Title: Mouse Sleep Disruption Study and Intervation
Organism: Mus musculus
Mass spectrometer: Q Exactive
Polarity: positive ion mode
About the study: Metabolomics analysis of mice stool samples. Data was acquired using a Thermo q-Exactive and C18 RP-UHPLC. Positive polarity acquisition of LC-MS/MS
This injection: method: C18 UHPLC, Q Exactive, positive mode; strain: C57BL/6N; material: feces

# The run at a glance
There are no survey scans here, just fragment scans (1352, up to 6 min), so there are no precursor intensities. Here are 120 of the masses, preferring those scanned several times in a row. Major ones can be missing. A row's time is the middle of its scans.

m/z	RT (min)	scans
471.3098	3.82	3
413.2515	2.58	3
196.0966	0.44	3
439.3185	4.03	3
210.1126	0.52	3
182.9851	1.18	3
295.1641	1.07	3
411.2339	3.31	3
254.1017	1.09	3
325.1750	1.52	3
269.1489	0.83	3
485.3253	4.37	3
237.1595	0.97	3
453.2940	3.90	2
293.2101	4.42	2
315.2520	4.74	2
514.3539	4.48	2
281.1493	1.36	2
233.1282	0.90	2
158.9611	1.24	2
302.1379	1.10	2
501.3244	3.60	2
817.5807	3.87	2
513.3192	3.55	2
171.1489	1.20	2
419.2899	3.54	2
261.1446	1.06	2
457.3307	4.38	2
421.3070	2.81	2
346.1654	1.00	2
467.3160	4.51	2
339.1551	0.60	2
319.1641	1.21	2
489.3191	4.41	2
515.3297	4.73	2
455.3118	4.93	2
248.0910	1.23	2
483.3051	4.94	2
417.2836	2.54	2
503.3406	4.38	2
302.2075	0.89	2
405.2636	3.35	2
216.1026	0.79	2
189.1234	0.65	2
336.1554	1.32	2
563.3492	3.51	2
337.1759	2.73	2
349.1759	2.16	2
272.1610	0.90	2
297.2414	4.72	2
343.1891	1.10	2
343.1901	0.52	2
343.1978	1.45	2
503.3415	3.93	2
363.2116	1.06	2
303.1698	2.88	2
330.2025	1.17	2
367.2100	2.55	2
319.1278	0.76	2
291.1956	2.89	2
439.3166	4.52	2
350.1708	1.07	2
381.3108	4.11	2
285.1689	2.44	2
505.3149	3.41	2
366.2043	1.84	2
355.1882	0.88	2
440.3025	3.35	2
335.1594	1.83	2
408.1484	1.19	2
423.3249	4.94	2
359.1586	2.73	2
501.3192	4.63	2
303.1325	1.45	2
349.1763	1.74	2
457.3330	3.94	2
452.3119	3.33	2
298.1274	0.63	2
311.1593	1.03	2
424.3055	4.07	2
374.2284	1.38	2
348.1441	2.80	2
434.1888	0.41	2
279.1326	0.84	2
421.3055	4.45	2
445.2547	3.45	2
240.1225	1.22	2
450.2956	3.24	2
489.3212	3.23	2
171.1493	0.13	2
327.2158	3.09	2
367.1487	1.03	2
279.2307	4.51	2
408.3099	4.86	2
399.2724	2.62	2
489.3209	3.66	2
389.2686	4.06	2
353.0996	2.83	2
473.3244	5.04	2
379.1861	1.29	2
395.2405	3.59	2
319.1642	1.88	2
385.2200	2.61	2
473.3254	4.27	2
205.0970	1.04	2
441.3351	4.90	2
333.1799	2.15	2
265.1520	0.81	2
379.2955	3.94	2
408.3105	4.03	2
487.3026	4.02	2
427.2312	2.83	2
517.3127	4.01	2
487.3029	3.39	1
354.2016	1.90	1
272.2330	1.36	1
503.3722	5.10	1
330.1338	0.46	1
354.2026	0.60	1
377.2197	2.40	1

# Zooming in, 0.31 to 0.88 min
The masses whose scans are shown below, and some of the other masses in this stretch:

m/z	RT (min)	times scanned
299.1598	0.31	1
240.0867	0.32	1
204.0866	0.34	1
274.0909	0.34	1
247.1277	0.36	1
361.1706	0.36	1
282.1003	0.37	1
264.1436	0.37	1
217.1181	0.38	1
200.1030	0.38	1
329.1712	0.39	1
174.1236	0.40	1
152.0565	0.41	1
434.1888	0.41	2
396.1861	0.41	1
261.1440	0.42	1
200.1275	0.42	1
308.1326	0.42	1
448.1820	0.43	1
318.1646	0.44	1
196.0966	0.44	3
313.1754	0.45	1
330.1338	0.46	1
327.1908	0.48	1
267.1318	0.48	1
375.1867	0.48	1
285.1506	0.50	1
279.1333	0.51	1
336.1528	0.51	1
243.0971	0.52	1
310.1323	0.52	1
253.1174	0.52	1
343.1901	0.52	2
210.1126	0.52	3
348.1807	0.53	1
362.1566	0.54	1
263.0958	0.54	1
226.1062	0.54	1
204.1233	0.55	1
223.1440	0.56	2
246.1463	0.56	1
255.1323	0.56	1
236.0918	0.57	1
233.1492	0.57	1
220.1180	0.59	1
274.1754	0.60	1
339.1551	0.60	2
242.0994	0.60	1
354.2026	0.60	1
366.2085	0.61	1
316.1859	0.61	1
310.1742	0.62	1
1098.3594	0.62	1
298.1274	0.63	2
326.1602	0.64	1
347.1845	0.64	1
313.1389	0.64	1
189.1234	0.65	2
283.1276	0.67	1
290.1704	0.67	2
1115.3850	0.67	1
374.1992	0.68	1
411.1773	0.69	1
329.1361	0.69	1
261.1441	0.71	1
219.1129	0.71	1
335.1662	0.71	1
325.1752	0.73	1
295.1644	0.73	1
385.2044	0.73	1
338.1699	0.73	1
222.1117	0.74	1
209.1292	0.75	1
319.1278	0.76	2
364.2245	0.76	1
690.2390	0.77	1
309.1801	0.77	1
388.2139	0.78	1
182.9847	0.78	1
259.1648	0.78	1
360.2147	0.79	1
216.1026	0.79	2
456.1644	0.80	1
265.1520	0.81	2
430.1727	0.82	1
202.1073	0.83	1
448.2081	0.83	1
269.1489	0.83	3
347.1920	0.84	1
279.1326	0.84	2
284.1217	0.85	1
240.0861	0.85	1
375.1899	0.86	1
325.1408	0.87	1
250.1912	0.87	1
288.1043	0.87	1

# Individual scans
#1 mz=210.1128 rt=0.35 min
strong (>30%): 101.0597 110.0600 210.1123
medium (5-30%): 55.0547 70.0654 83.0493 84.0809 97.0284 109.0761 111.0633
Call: Peaks explained: 110.0600 C6H8NO+, 101.0597 C5H9O2+, 55.0547 C4H7+. The ion is C11H16NO3+.

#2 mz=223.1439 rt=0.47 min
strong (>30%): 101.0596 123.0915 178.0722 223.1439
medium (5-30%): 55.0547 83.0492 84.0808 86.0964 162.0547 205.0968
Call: Fragments: 123.0915 C7H11N2+, 101.0596 C5H9O2+, 84.0808 C5H10N+, 55.0547 C4H7+. The ion is C12H19N2O2+.

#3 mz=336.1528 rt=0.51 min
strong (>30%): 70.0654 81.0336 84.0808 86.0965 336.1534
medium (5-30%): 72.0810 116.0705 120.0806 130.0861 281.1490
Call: Fragments: 84.0808 C5H10N+, 81.0336 C5H5O+, 70.0654 C4H8N+. Best ion formula, uncertain: C16H22N3O5+.

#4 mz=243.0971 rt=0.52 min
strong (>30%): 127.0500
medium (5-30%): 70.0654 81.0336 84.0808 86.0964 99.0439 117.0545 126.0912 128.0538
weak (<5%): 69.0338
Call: Assigned ions: 127.0500 C5H7N2O2+, 117.0545 C5H9O3+, 99.0439 C5H7O2+. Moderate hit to Thymidine, OCC1OC(n2cc(C)c(O)nc2=O)CC1O; C10H14N2O5 as [M+H]+. The formula is firmer than the structure.

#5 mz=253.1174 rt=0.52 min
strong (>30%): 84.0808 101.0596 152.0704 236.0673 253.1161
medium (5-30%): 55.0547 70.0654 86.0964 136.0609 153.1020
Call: Ion C12H17N2O4+, likely [M+H]+ of C12H16N2O4; structure open.
Structure candidates for C12H16N2O4 [M+H]+, most likely first:
  CC(N)C(=O)NC(Cc1ccc(O)cc1)C(=O)O: 6%
  CC(C)C(NC(=O)c1cc(N)ccc1O)C(=O)O (in silico): 6%
  none of these: 88%

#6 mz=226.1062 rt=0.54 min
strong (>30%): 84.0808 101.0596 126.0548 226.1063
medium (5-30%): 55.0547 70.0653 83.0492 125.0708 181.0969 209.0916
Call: The ion is C11H16NO4+.
Structure candidates for C11H15NO4 [M+H]+, most likely first:
  5-(3-hydroxy-2-methyl-4-oxo-1-pyridinyl)pentanoic acid, Cc1c(O)c(=O)ccn1CCCCC(=O)O: 26%
  none of these: 74%

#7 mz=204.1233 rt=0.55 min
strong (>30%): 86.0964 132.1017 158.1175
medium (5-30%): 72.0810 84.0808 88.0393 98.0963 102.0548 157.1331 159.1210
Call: Fragment formulas: 158.1175 C8H16NO2+, 132.1017 C6H14NO2+, 102.0548 C4H8NO2+, 98.0963 C6H12N+, 86.0964 C5H12N+, 84.0808 C5H10N+. The ion is C9H18NO4+. Class: Carboxylic acids and derivatives.

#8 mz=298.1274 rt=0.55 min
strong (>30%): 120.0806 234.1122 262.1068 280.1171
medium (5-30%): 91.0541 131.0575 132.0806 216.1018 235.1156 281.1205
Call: Peaks explained: 280.1171 C14H18NO5+, 262.1068 C14H16NO4+, 234.1122 C13H16NO3+, 216.1018 C13H14NO2+, 132.0806 C9H10N+, 91.0541 C7H7+. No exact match. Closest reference: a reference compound, O=CC(NC(Cc1ccccc1)C(=O)O)C(O)C(O)C(O)CO ([M+H]+ 328.1391), shifted by -30.0106 (-CH2O). (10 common, 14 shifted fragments) So [M+H]+ of C14H19NO6. Treat the relationship as a lead only.

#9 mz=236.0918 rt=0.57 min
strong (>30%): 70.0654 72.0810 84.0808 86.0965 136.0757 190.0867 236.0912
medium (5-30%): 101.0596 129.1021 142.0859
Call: Comes out with scan 5, and together they fit one molecule, C12H16N2O4, as [M+H]+ there and [M+H-NH3]+ here. That would make the ion C12H14NO4+.

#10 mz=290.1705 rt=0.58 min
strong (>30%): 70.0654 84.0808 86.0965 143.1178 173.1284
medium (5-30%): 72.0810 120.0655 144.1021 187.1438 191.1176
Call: Assigned ions: 143.1178 C7H15N2O+, 86.0965 C5H12N+. Ion C12H24N3O5+, likely [M+H]+ of C12H23N3O5; structure open.
Structure candidates for C12H23N3O5 [M+H]+, most likely first:
  Gly-Thr-Ile, CCC(C)C(NC(=O)C(NC(=O)CN)C(C)O)C(=O)O: 8%
  Ser-Ala-Ile, CCC(C)C(NC(=O)C(C)NC(=O)C(N)CO)C(=O)O: 4%
  Gly-Ile-Thr, CCC(C)C(NC(=O)CN)C(=O)NC(C(=O)O)C(C)O: 4%
  none of these: 84%

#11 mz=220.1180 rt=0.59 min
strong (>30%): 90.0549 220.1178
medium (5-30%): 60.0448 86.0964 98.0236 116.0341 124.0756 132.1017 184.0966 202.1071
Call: Neutral losses: H2O (water) to 202.1071, H4O2 (two waters) to 184.0966. [M+H]+ of pantothenic acid (C9H17NO5); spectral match. CC(C)(CO)C(O)C(=O)NCCC(=O)O. (Organooxygen compounds)

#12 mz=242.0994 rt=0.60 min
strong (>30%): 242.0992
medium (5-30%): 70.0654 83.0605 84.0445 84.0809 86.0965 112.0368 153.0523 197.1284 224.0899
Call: Elutes with scan 11, and the two masses fit one molecule, C9H17NO5, as [M+H]+ there and [M+Na]+ here. So this ion is probably C9H17NNaO5+.
Structure candidates for C9H17NO5 [M+Na]+, most likely first:
  pantothenic acid, CC(C)(CO)C(O)C(=O)NCCC(=O)O: 18%
  none of these: 82%

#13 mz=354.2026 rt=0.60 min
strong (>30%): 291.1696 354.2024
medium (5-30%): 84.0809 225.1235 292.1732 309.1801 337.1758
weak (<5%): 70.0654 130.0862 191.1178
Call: Best ion formula, uncertain: C17H28N3O5+.

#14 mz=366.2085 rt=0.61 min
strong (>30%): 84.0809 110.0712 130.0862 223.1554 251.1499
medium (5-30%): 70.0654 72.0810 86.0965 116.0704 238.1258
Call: Best ion formula, uncertain: C14H33NNaO8+. Another ion of the same compound would help confirm this.

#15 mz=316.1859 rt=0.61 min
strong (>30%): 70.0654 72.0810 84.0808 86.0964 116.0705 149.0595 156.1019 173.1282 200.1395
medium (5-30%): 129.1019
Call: Fragment formulas: 116.0705 C5H10NO2+, 86.0964 C5H12N+, 84.0808 C5H10N+. Ion C14H26N3O5+, likely [M+H]+ of C14H25N3O5; structure open.
Structure candidates for C14H25N3O5 [M+H]+, most likely first:
  Thr-Val-Pro, CC(C)C(NC(=O)C(N)C(C)O)C(=O)N1CCCC1C(=O)O: 9%
  Val-Thr-Pro, CC(C)C(N)C(=O)NC(C(=O)N1CCCC1C(=O)O)C(C)O: 3%
  none of these: 88%

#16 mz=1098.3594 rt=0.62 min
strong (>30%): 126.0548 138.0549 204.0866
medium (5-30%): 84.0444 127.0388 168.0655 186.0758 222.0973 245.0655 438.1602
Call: Small ions: 84.0444 C4H6NO+.

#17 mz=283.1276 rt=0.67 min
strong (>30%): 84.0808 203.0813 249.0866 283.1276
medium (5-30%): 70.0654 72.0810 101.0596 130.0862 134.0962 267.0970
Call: Ion C11H20N2NaO5+, likely [M+Na]+ of C11H20N2O5; structure open. A better scan would help confirm this.

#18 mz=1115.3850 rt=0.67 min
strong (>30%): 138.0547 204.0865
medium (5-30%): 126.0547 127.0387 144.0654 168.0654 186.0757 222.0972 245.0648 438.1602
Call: Small ions: 144.0654 C6H10NO3+.

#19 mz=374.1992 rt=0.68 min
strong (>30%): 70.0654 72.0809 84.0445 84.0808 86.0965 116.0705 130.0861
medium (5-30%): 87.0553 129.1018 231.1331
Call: Small ions: 116.0705 C5H10NO2+, 86.0965 C5H12N+, 84.0808 C5H10N+, 72.0809 C4H10N+, 70.0654 C4H8N+. Often a marker: 86.0965 (leucine or isoleucine immonium), 84.0808 (lysine or pipecolate immonium), 70.0654 (proline immonium); isomers are possible.

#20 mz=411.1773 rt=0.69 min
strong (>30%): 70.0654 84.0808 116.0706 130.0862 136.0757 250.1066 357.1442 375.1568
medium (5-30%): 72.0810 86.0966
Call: Neutral losses: 2 H2O to 375.1568, 3 H2O to 357.1442. Fragment formulas: 250.1066 C13H16NO4+, 116.0706 C5H10NO2+, 84.0808 C5H10N+, 70.0654 C4H8N+. Ion C19H27N2O8+, likely [M+H]+ of C19H26N2O8; structure open.
Structure candidates for C19H26N2O8 [M+H]+, most likely first:
  O=C(O)C1CCCN1C(=O)C(Cc1ccc(O)cc1)NCC1(O)OCC(O)C1O (in silico): 17%
  none of these: 83%

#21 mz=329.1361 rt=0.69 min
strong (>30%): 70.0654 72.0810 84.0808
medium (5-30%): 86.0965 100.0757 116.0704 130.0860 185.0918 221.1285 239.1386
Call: Small ions: 116.0704 C5H10NO2+, 86.0965 C5H12N+, 84.0808 C5H10N+, 72.0810 C4H10N+, 70.0654 C4H8N+. Often a marker: 86.0965 (leucine or isoleucine immonium), 84.0808 (lysine or pipecolate immonium), 70.0654 (proline immonium); isomers are possible. Formula candidates: C14H21N2O7+, score 0.23.

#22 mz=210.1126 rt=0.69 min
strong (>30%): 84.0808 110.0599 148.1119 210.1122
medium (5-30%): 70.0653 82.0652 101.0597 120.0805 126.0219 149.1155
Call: Assigned ions: 148.1119 C10H14N+, 84.0808 C5H10N+. The ion is C11H16NO3+.

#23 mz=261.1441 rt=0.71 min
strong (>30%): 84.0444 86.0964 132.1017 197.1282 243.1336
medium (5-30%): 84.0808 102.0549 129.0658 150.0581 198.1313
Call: Appears at about the same time as scan 17, and together they fit one molecule, C11H20N2O5, as [M+Na]+ there and [M+H]+ here. So this ion is probably C11H21N2O5+.
Structure candidates for C11H20N2O5 [M+H]+, most likely first:
  glutamylisoleucine, CCC(C)C(NC(=O)C(N)CCC(=O)O)C(=O)O: 43%
  Glu-Leu, CC(C)CC(NC(=O)C(N)CCC(=O)O)C(=O)O: 3%
  gamma-Glu-Ile, CCC(C)C(NC(=O)CCC(N)C(=O)O)C(=O)O: 3%
  none of these: 51%

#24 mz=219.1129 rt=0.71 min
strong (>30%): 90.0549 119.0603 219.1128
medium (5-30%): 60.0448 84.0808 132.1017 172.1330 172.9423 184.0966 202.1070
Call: Best ion formula, uncertain: C12H15N2O2+. Another ion of the same compound would help confirm this.

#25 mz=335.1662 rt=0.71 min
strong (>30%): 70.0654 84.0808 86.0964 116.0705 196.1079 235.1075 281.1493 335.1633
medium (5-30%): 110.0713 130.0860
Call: Small ions: 116.0705 C5H10NO2+, 86.0964 C5H12N+, 84.0808 C5H10N+, 70.0654 C4H8N+. Often a marker: 86.0964 (leucine or isoleucine immonium), 84.0808 (lysine or pipecolate immonium), 70.0654 (proline immonium); isomers are possible.

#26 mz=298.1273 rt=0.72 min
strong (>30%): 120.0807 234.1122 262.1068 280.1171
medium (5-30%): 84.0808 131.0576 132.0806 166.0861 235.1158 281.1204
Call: Peaks explained: 280.1171 C14H18NO5+, 234.1122 C13H16NO3+. Ion C14H20NO6+, likely [M+H]+ of C14H19NO6; structure open.
Structure candidates for C14H19NO6 [M+H]+, most likely first:
  O=C(O)C(Cc1ccccc1)NCC1(O)OCC(O)C1O: 24%
  O=C(O)C(Cc1ccccc1)NCC(=O)C(O)C(O)CO: 19%
  none of these: 57%

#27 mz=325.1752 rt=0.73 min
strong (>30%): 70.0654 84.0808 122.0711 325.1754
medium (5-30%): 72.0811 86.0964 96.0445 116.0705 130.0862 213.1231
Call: Best ion formula, uncertain: C16H25N2O5+. Another ion of the same compound would help confirm this.

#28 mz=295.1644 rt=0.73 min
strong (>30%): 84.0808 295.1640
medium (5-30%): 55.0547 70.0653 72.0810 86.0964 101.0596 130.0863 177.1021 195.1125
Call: Fragments: 195.1125 C10H15N2O2+, 177.1021 C10H13N2O+, 101.0596 C5H9O2+, 84.0808 C5H10N+. Best ion formula, uncertain: C15H23N2O4+.

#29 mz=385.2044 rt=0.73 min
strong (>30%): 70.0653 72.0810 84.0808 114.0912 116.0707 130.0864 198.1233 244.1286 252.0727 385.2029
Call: Small ions: 116.0707 C5H10NO2+, 84.0808 C5H10N+, 72.0810 C4H10N+, 70.0653 C4H8N+. Often a marker: 84.0808 (lysine or pipecolate immonium), 70.0653 (proline immonium); isomers are possible.

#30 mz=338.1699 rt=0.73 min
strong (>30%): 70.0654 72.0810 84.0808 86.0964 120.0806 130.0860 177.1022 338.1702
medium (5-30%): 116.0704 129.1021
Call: Peaks explained: 177.1022 C10H13N2O+, 116.0704 C5H10NO2+, 86.0964 C5H12N+, 84.0808 C5H10N+, 72.0810 C4H10N+, 70.0654 C4H8N+. Ion C16H24N3O5+, likely [M+H]+ of C16H23N3O5; structure open.

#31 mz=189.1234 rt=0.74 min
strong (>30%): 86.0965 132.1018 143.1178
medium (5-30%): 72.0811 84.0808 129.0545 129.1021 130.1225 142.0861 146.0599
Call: Assigned product ions: 132.1018 C6H14NO2+, 86.0965 C5H12N+. Ion C8H17N2O3+, likely [M+H]+ of C8H16N2O3; structure open. Class: Carboxylic acids and derivatives.
Structure candidates for C8H16N2O3 [M+H]+, most likely first:
  Gly-Ile, CCC(C)C(NC(=O)CN)C(=O)O: 15%
  Gly-Leu, CC(C)CC(NC(=O)CN)C(=O)O: 12%
  none of these: 73%

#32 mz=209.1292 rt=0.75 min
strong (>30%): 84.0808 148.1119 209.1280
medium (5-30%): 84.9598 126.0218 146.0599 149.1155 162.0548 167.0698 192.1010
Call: The ion is C11H17N2O2+.

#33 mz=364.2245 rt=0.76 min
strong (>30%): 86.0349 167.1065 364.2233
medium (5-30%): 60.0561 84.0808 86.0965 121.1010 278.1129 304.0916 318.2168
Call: Small ions: 121.1010 C9H13+, 86.0965 C5H12N+, 84.0808 C5H10N+. Often a marker: 86.0965 (leucine or isoleucine immonium), 84.0808 (lysine or pipecolate immonium); isomers are possible. Formula candidates: C19H30N3O4+, score 0.20.

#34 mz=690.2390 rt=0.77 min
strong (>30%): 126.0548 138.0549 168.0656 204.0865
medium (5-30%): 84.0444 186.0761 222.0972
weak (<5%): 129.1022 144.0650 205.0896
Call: Assigned product ions: 204.0865 C8H14NO5+, 138.0549 C7H8NO2+, 126.0548 C6H8NO2+. Best ion formula, uncertain: C26H44NO20+. Class: Organooxygen compounds.

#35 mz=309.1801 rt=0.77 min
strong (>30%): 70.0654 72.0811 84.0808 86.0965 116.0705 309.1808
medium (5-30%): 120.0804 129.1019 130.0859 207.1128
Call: Assigned ions: 129.1019 C6H13N2O+, 116.0705 C5H10NO2+, 86.0965 C5H12N+, 84.0808 C5H10N+, 72.0811 C4H10N+, 70.0654 C4H8N+. The ion is C16H25N2O4+.

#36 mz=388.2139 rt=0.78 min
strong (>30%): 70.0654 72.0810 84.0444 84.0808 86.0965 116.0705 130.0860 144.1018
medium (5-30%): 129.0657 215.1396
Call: Small ions: 116.0705 C5H10NO2+, 86.0965 C5H12N+, 84.0808 C5H10N+, 72.0810 C4H10N+, 70.0654 C4H8N+. Often a marker: 86.0965 (leucine or isoleucine immonium), 84.0808 (lysine or pipecolate immonium), 70.0654 (proline immonium); isomers are possible.

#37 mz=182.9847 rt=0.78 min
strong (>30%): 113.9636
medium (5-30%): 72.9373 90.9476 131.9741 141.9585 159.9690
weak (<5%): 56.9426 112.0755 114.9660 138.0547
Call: Likely inorganic or metal-containing ion.

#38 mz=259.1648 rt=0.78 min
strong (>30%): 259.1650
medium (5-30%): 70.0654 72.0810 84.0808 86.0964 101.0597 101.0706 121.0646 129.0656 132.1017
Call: Peaks explained: 101.0597 C5H9O2+, 86.0964 C5H12N+, 84.0808 C5H10N+. Ion C12H23N2O4+, likely [M+H]+ of C12H22N2O4; structure open. Class: Carboxylic acids and derivatives.

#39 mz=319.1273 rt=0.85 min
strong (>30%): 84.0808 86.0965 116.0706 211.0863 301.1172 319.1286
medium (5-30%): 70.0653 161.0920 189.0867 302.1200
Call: Likely metal adduct ion.

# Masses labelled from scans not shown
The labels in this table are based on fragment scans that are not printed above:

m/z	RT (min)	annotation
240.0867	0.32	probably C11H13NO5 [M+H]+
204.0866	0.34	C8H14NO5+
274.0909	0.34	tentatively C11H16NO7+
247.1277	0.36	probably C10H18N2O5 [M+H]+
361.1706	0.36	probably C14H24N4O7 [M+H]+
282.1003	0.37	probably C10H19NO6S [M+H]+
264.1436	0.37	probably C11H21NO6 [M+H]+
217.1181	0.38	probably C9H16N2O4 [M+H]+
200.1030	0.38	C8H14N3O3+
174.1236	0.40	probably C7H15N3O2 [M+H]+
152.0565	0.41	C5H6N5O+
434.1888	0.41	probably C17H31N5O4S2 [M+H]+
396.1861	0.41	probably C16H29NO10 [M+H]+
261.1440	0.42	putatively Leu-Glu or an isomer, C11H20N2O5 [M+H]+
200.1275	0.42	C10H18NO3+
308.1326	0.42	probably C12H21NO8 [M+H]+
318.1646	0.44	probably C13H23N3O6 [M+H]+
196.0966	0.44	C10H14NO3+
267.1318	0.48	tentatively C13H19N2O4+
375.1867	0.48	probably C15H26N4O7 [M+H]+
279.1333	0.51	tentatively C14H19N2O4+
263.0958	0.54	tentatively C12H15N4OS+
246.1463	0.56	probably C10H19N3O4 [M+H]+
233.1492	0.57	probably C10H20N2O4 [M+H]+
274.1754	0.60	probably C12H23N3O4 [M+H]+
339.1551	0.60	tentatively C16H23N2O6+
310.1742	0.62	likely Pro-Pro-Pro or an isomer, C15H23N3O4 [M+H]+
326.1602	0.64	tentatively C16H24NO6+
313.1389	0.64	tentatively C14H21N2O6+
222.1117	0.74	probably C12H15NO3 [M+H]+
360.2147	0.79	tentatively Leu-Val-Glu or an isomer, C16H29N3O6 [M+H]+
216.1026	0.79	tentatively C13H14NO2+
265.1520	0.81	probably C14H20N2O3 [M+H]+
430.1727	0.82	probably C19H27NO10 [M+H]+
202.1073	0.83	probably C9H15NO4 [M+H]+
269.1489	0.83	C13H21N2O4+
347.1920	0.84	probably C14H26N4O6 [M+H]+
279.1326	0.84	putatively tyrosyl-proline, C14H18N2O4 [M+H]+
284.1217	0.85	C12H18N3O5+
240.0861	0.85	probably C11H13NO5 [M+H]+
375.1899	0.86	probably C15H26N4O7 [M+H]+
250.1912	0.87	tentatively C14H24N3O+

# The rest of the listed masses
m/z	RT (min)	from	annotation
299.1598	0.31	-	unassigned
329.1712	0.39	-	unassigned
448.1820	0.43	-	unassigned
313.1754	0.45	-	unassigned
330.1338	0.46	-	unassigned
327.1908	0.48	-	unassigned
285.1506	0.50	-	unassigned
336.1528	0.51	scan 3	tentatively C16H22N3O5+
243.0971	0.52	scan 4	tentatively Thymidine or an isomer, C10H14N2O5 [M+H]+
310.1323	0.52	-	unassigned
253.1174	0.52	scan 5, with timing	probably [M+NH4]+ of the molecule that gives 236.0918 (C12H13NO4)
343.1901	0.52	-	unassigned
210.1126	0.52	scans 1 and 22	C11H16NO3+
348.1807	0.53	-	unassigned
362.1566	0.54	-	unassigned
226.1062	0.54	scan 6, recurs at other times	C11H16NO4+ (perhaps background, or a peak's tail)
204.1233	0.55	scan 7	C9H18NO4+
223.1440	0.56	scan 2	C12H19N2O2+
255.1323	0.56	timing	probably [M+Na]+ of the molecule that gives 233.1492 (C10H20N2O4)
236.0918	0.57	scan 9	probably C12H13NO4 [M+H]+
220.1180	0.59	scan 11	putatively pantothenic acid, C9H17NO5 [M+H]+
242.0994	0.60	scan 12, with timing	probably [M+Na]+ of the molecule that gives 220.1180 (putatively pantothenic acid)
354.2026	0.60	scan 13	tentatively C17H28N3O5+
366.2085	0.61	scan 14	tentatively C14H33NNaO8+
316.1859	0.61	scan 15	probably C14H25N3O5 [M+H]+
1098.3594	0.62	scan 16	unassigned
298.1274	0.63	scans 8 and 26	probably C14H19NO6 [M+H]+
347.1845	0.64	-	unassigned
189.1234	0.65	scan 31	probably C8H16N2O3 [M+H]+
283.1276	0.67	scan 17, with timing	probably [M+Na]+ of the molecule that gives 261.1441 (C11H20N2O5)
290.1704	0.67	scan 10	probably C12H23N3O5 [M+H]+
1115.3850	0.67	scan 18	unassigned
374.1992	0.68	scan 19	unassigned
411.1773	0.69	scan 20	probably C19H26N2O8 [M+H]+
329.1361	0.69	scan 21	unassigned
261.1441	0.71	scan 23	probably C11H20N2O5 [M+H]+
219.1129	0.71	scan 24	tentatively C12H15N2O2+
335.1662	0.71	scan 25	unassigned
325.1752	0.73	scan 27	tentatively C16H25N2O5+
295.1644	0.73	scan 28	tentatively C15H23N2O4+
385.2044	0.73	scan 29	unassigned
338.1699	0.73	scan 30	probably C16H23N3O5 [M+H]+
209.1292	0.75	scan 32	C11H17N2O2+
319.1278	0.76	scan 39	probably a metal adduct ion
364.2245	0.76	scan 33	unassigned
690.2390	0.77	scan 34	tentatively C26H44NO20+
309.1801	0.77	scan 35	C16H25N2O4+
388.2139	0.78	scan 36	unassigned
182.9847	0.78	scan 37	probably an inorganic or metal-containing ion
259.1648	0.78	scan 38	probably C12H22N2O4 [M+H]+
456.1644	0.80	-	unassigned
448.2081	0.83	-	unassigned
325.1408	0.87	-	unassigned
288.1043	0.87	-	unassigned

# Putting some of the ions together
- At 0.57 min, 2 masses probably come from one molecule, C12H13NO4: 236.0918 [M+H]+ and 253.1174 [M+NH4]+.
- At 0.57 min, 2 masses probably come from one molecule, C10H20N2O4: 233.1492 [M+H]+ and 255.1323 [M+Na]+.
- At 0.59 min, 2 masses probably come from one molecule, putatively pantothenic acid (C9H17NO5): 220.1180 [M+H]+ and 242.0994 [M+Na]+.
- At 0.71 min, 2 masses probably come from one molecule, C11H20N2O5: 261.1441 [M+H]+ and 283.1276 [M+Na]+.